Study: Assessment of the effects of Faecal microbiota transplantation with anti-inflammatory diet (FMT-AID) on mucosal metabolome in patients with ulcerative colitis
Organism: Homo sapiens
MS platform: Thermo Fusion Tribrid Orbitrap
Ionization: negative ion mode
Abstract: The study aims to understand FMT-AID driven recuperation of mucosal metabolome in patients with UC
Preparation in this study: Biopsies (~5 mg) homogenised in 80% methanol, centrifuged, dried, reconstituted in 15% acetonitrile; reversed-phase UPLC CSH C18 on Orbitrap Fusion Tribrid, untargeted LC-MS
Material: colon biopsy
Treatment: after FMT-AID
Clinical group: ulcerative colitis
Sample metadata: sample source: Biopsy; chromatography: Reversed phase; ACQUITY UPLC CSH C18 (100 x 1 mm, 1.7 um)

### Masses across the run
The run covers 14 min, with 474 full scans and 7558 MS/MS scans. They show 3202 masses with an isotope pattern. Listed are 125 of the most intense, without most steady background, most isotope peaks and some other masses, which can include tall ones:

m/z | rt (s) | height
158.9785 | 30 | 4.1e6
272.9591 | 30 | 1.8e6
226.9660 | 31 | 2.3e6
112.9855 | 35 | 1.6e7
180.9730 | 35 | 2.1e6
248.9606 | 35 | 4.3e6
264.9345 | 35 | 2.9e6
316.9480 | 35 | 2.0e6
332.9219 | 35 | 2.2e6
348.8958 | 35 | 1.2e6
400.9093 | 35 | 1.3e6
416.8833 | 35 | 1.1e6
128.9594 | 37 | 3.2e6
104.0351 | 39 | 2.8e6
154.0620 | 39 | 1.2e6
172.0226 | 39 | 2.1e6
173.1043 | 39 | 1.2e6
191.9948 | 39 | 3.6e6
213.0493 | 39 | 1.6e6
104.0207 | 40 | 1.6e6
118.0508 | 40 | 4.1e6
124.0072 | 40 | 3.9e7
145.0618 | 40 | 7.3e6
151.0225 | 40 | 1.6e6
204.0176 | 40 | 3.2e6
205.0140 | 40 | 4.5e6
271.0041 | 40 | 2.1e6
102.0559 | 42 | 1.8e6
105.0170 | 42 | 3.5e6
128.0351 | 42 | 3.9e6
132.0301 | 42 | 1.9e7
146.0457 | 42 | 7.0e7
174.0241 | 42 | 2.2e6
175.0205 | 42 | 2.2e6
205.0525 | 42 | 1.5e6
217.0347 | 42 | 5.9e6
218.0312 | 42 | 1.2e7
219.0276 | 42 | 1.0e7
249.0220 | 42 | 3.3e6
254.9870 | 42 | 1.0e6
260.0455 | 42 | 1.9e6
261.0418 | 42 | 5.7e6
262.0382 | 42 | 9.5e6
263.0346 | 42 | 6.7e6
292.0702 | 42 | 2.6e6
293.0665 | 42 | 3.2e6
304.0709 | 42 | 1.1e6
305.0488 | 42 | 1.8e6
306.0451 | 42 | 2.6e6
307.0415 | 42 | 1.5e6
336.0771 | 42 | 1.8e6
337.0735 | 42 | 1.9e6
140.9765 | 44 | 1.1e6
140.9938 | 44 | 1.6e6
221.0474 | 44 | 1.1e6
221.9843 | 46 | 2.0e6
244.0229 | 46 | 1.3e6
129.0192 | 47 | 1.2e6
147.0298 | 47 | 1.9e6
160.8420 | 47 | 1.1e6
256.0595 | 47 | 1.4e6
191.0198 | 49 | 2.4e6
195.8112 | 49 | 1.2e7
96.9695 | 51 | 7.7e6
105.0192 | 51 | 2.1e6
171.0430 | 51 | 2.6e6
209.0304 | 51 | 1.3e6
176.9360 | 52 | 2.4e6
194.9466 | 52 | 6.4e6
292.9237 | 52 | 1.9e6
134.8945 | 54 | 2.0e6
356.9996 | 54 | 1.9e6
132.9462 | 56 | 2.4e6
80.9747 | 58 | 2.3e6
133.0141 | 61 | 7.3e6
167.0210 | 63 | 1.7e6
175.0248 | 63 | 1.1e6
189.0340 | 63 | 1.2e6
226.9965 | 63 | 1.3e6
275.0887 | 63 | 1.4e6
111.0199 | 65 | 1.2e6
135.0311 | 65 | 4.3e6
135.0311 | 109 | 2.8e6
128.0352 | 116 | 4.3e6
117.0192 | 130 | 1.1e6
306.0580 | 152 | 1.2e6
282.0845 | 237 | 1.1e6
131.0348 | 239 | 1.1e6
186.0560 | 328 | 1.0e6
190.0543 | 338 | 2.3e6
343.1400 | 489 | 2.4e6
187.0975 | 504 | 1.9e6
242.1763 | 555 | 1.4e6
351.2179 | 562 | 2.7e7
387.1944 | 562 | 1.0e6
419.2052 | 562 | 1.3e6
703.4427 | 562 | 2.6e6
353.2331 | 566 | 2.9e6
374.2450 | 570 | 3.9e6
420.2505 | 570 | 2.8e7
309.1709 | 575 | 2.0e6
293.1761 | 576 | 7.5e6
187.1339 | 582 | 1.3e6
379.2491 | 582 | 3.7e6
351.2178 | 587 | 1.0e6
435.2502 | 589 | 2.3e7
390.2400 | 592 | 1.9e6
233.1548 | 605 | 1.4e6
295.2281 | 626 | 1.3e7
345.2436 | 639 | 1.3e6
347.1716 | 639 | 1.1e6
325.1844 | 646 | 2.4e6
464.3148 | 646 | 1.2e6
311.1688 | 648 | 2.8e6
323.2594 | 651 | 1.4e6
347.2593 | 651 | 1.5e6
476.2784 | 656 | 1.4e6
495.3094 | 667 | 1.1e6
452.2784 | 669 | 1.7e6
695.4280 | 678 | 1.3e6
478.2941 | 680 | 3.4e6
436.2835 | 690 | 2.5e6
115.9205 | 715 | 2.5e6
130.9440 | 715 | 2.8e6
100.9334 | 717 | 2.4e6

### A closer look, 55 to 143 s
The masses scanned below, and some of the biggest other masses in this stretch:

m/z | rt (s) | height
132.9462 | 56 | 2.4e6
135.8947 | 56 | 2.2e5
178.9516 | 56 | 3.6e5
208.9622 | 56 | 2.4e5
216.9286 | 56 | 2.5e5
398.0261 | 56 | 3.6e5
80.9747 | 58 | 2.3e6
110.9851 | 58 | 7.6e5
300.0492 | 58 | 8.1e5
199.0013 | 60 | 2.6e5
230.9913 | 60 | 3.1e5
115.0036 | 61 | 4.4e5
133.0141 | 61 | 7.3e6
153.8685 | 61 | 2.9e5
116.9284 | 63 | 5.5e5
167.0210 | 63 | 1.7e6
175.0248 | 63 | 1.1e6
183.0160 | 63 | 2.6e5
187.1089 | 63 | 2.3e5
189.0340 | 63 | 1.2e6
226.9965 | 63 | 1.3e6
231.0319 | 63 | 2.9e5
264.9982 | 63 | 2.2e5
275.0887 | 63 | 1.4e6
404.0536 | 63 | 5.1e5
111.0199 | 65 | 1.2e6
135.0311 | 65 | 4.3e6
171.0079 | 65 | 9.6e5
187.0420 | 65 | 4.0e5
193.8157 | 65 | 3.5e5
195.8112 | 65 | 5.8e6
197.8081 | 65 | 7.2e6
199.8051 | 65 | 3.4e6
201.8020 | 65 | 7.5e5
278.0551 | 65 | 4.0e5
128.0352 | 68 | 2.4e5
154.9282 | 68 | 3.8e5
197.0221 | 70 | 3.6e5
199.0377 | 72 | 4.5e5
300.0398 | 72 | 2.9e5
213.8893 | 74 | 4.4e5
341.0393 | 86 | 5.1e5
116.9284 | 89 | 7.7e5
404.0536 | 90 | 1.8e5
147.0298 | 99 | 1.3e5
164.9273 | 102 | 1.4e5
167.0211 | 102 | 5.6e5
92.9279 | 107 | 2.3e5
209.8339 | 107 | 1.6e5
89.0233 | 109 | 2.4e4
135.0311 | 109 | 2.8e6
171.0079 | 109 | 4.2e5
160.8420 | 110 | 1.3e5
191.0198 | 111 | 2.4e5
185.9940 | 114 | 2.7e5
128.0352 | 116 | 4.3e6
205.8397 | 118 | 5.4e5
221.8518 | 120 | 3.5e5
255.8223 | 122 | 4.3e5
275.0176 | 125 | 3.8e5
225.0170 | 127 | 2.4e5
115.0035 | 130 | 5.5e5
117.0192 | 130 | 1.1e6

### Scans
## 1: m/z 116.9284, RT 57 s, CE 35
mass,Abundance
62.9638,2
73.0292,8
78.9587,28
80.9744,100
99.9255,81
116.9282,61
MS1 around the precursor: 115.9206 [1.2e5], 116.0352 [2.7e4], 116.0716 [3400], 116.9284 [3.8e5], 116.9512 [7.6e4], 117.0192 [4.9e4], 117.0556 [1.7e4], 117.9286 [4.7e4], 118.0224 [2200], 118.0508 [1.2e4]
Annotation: Likely inorganic or metal-containing ion. Estimated probability 0.80.

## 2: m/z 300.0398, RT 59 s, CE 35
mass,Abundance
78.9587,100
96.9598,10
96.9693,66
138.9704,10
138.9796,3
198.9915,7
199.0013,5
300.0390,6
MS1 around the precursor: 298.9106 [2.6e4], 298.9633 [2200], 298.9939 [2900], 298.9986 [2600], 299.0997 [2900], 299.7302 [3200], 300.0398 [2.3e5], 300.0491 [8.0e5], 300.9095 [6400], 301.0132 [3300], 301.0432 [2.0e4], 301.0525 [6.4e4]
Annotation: Ion C8H14NO9S-, likely [M-H]- of C8H15NO9S; structure open. Some main peaks are unassigned, so the spectrum may be mixed. The spectrum may be mixed.

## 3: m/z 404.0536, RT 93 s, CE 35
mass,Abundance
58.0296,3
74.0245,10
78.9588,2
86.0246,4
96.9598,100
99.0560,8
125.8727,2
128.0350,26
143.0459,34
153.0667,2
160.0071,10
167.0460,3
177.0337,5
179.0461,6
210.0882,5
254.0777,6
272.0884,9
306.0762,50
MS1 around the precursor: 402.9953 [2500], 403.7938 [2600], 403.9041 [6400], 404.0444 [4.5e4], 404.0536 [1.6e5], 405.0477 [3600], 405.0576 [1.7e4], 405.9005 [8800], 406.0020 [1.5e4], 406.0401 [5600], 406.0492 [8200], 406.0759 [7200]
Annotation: Tentative formulas, best first: C10H19N3O10PS-, score 0.23. Mass differences fit H3PO4 to 306.0762.

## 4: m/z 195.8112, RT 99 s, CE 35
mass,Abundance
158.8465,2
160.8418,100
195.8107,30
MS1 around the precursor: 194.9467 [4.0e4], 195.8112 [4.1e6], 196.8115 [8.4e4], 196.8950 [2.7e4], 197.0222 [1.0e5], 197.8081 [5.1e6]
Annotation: Likely inorganic or metal-containing ion. A better scan would help confirm this. Estimated probability 0.78.

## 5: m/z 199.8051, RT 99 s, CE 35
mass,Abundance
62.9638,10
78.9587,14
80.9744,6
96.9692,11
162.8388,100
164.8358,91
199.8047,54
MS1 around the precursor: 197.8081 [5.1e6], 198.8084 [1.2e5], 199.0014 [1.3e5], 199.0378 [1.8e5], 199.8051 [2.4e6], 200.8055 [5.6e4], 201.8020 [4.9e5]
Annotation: Likely inorganic or metal-containing ion. Estimated probability 0.80.

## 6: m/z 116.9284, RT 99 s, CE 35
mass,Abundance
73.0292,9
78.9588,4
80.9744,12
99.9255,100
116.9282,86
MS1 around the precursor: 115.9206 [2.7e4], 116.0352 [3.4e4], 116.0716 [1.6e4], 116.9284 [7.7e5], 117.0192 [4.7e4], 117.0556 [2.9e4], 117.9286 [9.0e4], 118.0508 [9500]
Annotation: Likely inorganic or metal-containing ion. Estimated probability 0.80.

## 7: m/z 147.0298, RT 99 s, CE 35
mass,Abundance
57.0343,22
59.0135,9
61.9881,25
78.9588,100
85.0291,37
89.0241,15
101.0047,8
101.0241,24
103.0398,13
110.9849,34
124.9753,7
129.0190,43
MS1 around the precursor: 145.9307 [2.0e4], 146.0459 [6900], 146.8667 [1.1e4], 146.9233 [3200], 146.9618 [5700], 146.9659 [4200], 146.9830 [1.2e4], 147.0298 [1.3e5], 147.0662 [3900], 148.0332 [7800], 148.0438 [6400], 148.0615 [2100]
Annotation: Composition C5H7O5-; not identified further. Some main peaks are unassigned, so the spectrum may be mixed.

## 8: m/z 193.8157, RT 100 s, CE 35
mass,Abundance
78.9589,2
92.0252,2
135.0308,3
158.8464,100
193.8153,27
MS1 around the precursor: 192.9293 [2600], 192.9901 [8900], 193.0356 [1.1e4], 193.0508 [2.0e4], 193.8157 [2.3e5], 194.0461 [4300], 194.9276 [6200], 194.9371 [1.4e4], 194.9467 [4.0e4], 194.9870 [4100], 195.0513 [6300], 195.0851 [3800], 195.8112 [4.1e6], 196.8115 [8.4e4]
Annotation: Likely inorganic or metal-containing ion. A better scan would help confirm this. Estimated probability 0.78.

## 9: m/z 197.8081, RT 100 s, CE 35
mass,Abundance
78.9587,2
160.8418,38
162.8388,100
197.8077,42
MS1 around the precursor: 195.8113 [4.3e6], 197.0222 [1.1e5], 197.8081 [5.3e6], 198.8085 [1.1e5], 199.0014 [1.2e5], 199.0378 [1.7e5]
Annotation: Likely inorganic or metal-containing ion. A better scan would help confirm this. Estimated probability 0.78.

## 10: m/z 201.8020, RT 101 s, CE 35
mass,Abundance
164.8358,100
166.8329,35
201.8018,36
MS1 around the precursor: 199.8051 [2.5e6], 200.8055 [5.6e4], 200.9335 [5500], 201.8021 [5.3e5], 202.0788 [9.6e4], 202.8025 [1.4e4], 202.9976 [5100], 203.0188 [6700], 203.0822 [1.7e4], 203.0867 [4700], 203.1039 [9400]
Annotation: Likely inorganic or metal-containing ion. Estimated probability 0.80.

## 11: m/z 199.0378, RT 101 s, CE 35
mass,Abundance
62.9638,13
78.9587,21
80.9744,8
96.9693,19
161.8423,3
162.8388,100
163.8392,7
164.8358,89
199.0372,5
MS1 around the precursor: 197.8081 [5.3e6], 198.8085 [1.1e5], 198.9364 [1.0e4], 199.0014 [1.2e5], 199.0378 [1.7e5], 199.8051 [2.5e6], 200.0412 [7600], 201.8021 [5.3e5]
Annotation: Ion C5H12O6P-, likely [M-H]- of C5H13O6P; structure open. Some main peaks are unassigned, so the spectrum may be mixed. The spectrum may be mixed.

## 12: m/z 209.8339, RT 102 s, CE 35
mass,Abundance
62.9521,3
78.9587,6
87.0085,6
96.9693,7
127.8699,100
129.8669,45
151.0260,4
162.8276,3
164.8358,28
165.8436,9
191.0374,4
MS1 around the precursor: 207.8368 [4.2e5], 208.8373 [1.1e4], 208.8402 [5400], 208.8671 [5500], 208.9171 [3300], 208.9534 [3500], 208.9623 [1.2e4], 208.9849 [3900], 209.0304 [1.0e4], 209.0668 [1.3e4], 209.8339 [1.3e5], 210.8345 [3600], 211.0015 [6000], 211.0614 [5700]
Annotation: Likely inorganic or metal-containing ion. Estimated probability 0.80.

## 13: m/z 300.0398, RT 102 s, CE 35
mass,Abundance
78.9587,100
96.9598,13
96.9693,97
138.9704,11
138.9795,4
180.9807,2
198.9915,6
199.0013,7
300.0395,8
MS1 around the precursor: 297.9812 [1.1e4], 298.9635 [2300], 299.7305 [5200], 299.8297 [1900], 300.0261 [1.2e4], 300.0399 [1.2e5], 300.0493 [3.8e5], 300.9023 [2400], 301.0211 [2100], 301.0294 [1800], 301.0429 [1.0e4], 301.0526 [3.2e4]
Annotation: Ion C8H14NO9S-, likely [M-H]- of C8H15NO9S; structure open. Some main peaks are unassigned, so the spectrum may be mixed. The spectrum may be mixed.

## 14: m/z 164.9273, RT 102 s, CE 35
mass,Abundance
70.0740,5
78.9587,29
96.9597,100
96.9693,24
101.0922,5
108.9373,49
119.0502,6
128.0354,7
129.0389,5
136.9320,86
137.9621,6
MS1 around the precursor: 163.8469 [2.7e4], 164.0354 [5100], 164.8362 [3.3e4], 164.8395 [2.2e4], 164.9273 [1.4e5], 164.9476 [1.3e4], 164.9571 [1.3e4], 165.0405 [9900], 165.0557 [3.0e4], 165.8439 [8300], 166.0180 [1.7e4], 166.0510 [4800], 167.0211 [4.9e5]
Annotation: Likely inorganic or metal-containing ion. Estimated probability 0.80. The spectrum may be mixed.

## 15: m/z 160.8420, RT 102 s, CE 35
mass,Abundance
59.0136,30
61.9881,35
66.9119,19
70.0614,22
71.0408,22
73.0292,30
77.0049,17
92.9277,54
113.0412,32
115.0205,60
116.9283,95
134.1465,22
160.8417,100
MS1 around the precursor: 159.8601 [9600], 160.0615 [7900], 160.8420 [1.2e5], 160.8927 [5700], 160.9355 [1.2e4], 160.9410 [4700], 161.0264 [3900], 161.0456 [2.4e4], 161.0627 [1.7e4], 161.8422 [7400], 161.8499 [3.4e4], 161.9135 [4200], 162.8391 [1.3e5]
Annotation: Likely inorganic or metal-containing ion. A better scan would help confirm this. Estimated probability 0.78.

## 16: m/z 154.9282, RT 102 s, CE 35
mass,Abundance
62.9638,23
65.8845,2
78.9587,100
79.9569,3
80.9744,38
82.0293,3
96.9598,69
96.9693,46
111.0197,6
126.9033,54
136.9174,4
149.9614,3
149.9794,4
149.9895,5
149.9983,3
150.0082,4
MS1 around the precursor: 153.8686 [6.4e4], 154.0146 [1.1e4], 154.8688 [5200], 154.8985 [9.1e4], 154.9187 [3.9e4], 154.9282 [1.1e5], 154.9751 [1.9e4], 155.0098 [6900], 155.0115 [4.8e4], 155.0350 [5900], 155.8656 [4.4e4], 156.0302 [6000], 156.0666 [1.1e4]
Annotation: Likely inorganic or metal-containing ion. Estimated probability 0.80. The spectrum may be mixed.

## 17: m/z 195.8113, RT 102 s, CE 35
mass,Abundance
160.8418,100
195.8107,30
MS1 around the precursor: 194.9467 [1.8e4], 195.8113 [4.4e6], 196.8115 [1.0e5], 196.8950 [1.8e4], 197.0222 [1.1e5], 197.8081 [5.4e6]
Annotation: Likely inorganic or metal-containing ion. Estimated probability 0.80.

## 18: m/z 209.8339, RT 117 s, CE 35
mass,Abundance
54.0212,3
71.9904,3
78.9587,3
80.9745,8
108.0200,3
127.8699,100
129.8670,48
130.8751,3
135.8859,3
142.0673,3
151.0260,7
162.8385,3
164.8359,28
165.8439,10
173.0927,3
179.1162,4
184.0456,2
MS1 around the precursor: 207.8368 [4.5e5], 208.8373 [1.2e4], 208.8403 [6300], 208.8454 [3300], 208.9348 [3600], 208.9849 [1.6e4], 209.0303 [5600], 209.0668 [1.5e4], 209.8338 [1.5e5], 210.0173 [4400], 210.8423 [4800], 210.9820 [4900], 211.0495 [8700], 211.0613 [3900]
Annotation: Likely inorganic or metal-containing ion. Estimated probability 0.80.

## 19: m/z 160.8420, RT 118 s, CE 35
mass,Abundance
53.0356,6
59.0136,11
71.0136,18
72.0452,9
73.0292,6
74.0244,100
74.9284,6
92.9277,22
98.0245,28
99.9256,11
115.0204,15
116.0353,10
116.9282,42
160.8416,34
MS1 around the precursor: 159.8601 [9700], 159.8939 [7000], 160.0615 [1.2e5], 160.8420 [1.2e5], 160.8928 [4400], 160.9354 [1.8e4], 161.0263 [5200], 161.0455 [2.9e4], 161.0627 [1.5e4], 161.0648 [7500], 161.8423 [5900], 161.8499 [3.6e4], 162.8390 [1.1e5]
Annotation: Unassigned.

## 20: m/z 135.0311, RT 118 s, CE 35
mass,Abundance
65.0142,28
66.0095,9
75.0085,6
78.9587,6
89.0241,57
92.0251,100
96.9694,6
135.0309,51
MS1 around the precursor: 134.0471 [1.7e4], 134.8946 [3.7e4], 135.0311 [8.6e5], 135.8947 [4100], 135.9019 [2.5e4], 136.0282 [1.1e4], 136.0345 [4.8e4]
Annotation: Composition C5H3N4O-; not identified further. Estimated probability 0.99.
Peak assignments:
- 65.0142 C3HN2- loss of C2H2N2O
- 92.0251 C4H2N3- loss of HNCO
- 135.0309 precursor

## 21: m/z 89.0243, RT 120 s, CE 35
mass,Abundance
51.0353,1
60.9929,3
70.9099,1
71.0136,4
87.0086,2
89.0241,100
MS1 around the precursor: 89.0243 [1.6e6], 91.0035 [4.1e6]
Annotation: Composition C3H5O3-; not identified further. Estimated probability 0.96.
Peak assignments:
- 60.9929 CHO3- loss of C2H4
- 71.0136 C3H3O2- loss of H2O
- 89.0241 precursor

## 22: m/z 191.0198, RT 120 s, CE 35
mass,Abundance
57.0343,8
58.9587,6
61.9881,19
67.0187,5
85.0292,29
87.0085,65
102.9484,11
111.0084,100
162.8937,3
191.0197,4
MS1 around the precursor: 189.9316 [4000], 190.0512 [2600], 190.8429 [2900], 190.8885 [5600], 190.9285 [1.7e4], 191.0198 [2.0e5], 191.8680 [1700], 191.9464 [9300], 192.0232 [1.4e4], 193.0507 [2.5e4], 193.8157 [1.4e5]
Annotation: C6H8O7, seen as [M-H]-. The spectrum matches Citric acid, O=C(O)C(O)(CC(=O)O)CC(=O)O (MSI level 2). Class: Organic acids and derivatives > Carboxylic acids and derivatives.
Peak assignments:
- 57.0343 C3H5O- loss of C3H2O6
- 67.0187 C4H3O- loss of C2H4O6
- 85.0292 C4H5O2- loss of C2H2O5
- 87.0085 C3H3O3- loss of C3H4O4
- 111.0084 C5H3O3- loss of CH4O4
- 191.0197 precursor

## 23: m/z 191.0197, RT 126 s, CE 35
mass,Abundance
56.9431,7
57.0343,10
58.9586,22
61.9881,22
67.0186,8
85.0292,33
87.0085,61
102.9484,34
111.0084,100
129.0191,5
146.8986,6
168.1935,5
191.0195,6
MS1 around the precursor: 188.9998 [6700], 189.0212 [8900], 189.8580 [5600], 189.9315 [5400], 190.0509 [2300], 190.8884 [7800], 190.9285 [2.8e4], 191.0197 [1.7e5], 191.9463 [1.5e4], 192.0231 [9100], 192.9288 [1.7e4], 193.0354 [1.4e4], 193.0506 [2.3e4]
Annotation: C6H8O7, seen as [M-H]-. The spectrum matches Citric acid, O=C(O)CC(O)(CC(=O)O)C(=O)O (MSI level 2). Compound class: Carboxylic acids and derivatives.
Peak assignments:
- 57.0343 C3H5O- loss of C3H2O6
- 67.0186 C4H3O- loss of C2H4O6
- 85.0292 C4H5O2- loss of C2H2O5
- 87.0085 C3H3O3- loss of C3H4O4
- 111.0084 C5H3O3- loss of CH4O4
- 129.0191 C5H5O4- loss of CH2O3
- 191.0195 precursor

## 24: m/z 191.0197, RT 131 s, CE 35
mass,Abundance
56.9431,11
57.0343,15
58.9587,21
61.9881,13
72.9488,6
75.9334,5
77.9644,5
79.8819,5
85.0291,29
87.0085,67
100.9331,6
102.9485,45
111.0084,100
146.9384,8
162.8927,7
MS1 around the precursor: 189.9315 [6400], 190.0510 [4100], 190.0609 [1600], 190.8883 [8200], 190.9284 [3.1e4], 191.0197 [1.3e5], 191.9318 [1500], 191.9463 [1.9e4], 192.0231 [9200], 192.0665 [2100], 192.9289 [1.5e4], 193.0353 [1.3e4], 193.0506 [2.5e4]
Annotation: Composition C6H7O7-; not identified further. Estimated probability 1.00. Likely class: Carboxylic acids and derivatives.
Peak assignments:
- 57.0343 C3H5O- loss of C3H2O6
- 85.0291 C4H5O2- loss of C2H2O5
- 87.0085 C3H3O3- loss of C3H4O4
- 111.0084 C5H3O3- loss of CH4O4

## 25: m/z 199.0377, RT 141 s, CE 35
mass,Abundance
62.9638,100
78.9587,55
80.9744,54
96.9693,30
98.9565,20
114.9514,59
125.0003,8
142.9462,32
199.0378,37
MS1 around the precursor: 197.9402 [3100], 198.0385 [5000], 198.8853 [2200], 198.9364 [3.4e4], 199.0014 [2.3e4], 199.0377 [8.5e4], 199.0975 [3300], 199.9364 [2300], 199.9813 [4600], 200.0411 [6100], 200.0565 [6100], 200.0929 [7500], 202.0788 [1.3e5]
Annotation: Composition C5H12O6P-; not identified further. Estimated probability 0.94.
Peak assignments:
- 78.9587 O3P- loss of C5H12O3
- 80.9744 H2O3P- loss of C5H10O3
- 96.9693 H2O4P- loss of C5H10O2
- 125.0003 C2H6O4P- loss of C3H6O2
- 199.0378 precursor

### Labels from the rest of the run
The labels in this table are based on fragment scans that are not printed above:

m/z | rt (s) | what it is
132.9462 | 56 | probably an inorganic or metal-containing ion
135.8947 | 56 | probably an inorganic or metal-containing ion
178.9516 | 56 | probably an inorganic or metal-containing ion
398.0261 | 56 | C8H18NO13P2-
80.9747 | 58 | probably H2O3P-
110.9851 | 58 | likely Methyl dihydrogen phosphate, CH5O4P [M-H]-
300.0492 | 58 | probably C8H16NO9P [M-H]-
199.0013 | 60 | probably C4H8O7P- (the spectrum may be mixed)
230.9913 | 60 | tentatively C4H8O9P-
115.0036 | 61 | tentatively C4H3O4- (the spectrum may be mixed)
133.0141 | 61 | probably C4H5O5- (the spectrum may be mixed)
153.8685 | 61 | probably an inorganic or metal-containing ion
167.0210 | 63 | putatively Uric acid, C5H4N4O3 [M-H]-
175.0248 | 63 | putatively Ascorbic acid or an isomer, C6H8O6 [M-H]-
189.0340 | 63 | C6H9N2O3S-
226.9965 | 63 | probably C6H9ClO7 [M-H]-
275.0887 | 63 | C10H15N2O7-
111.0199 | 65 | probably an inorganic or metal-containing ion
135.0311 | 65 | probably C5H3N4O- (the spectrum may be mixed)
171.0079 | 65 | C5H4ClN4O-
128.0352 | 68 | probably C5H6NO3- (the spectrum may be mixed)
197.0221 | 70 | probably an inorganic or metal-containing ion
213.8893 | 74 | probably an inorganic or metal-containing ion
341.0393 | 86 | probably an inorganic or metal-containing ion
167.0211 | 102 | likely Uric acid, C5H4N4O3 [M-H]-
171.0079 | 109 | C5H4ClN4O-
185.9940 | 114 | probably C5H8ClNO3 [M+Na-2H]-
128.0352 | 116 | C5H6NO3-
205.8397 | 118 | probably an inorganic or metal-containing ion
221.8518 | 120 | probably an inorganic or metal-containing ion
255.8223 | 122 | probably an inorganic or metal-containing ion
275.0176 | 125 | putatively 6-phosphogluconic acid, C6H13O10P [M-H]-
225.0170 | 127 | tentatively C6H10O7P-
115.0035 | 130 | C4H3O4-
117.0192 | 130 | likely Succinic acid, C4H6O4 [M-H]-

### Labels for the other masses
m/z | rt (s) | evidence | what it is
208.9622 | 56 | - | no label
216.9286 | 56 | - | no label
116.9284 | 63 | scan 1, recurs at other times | probably an inorganic or metal-containing ion (perhaps background, or a peak's tail)
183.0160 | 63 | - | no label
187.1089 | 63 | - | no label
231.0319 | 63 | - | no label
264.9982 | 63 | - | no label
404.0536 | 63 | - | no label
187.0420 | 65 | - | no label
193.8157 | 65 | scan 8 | probably an inorganic or metal-containing ion
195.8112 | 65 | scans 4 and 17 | probably an inorganic or metal-containing ion
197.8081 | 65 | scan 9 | probably an inorganic or metal-containing ion
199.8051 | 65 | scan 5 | probably an inorganic or metal-containing ion
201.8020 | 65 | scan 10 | probably an inorganic or metal-containing ion
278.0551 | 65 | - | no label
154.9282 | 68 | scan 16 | probably an inorganic or metal-containing ion
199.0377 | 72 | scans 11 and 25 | probably C5H13O6P [M-H]- (the spectrum may be mixed)
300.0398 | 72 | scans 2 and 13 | probably C8H15NO9S [M-H]- (the spectrum may be mixed)
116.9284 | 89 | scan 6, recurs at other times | probably an inorganic or metal-containing ion (perhaps background, or a peak's tail)
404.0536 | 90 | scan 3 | no label
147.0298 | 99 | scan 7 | probably C5H7O5- (the spectrum may be mixed)
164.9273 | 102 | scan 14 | probably an inorganic or metal-containing ion
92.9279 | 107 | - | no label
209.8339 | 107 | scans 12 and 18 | probably an inorganic or metal-containing ion
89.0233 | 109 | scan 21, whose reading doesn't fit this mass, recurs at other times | no label (perhaps background, or a peak's tail)
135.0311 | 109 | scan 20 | C5H3N4O-
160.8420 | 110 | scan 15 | probably an inorganic or metal-containing ion
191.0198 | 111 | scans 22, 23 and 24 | putatively Citric acid, C6H8O7 [M-H]-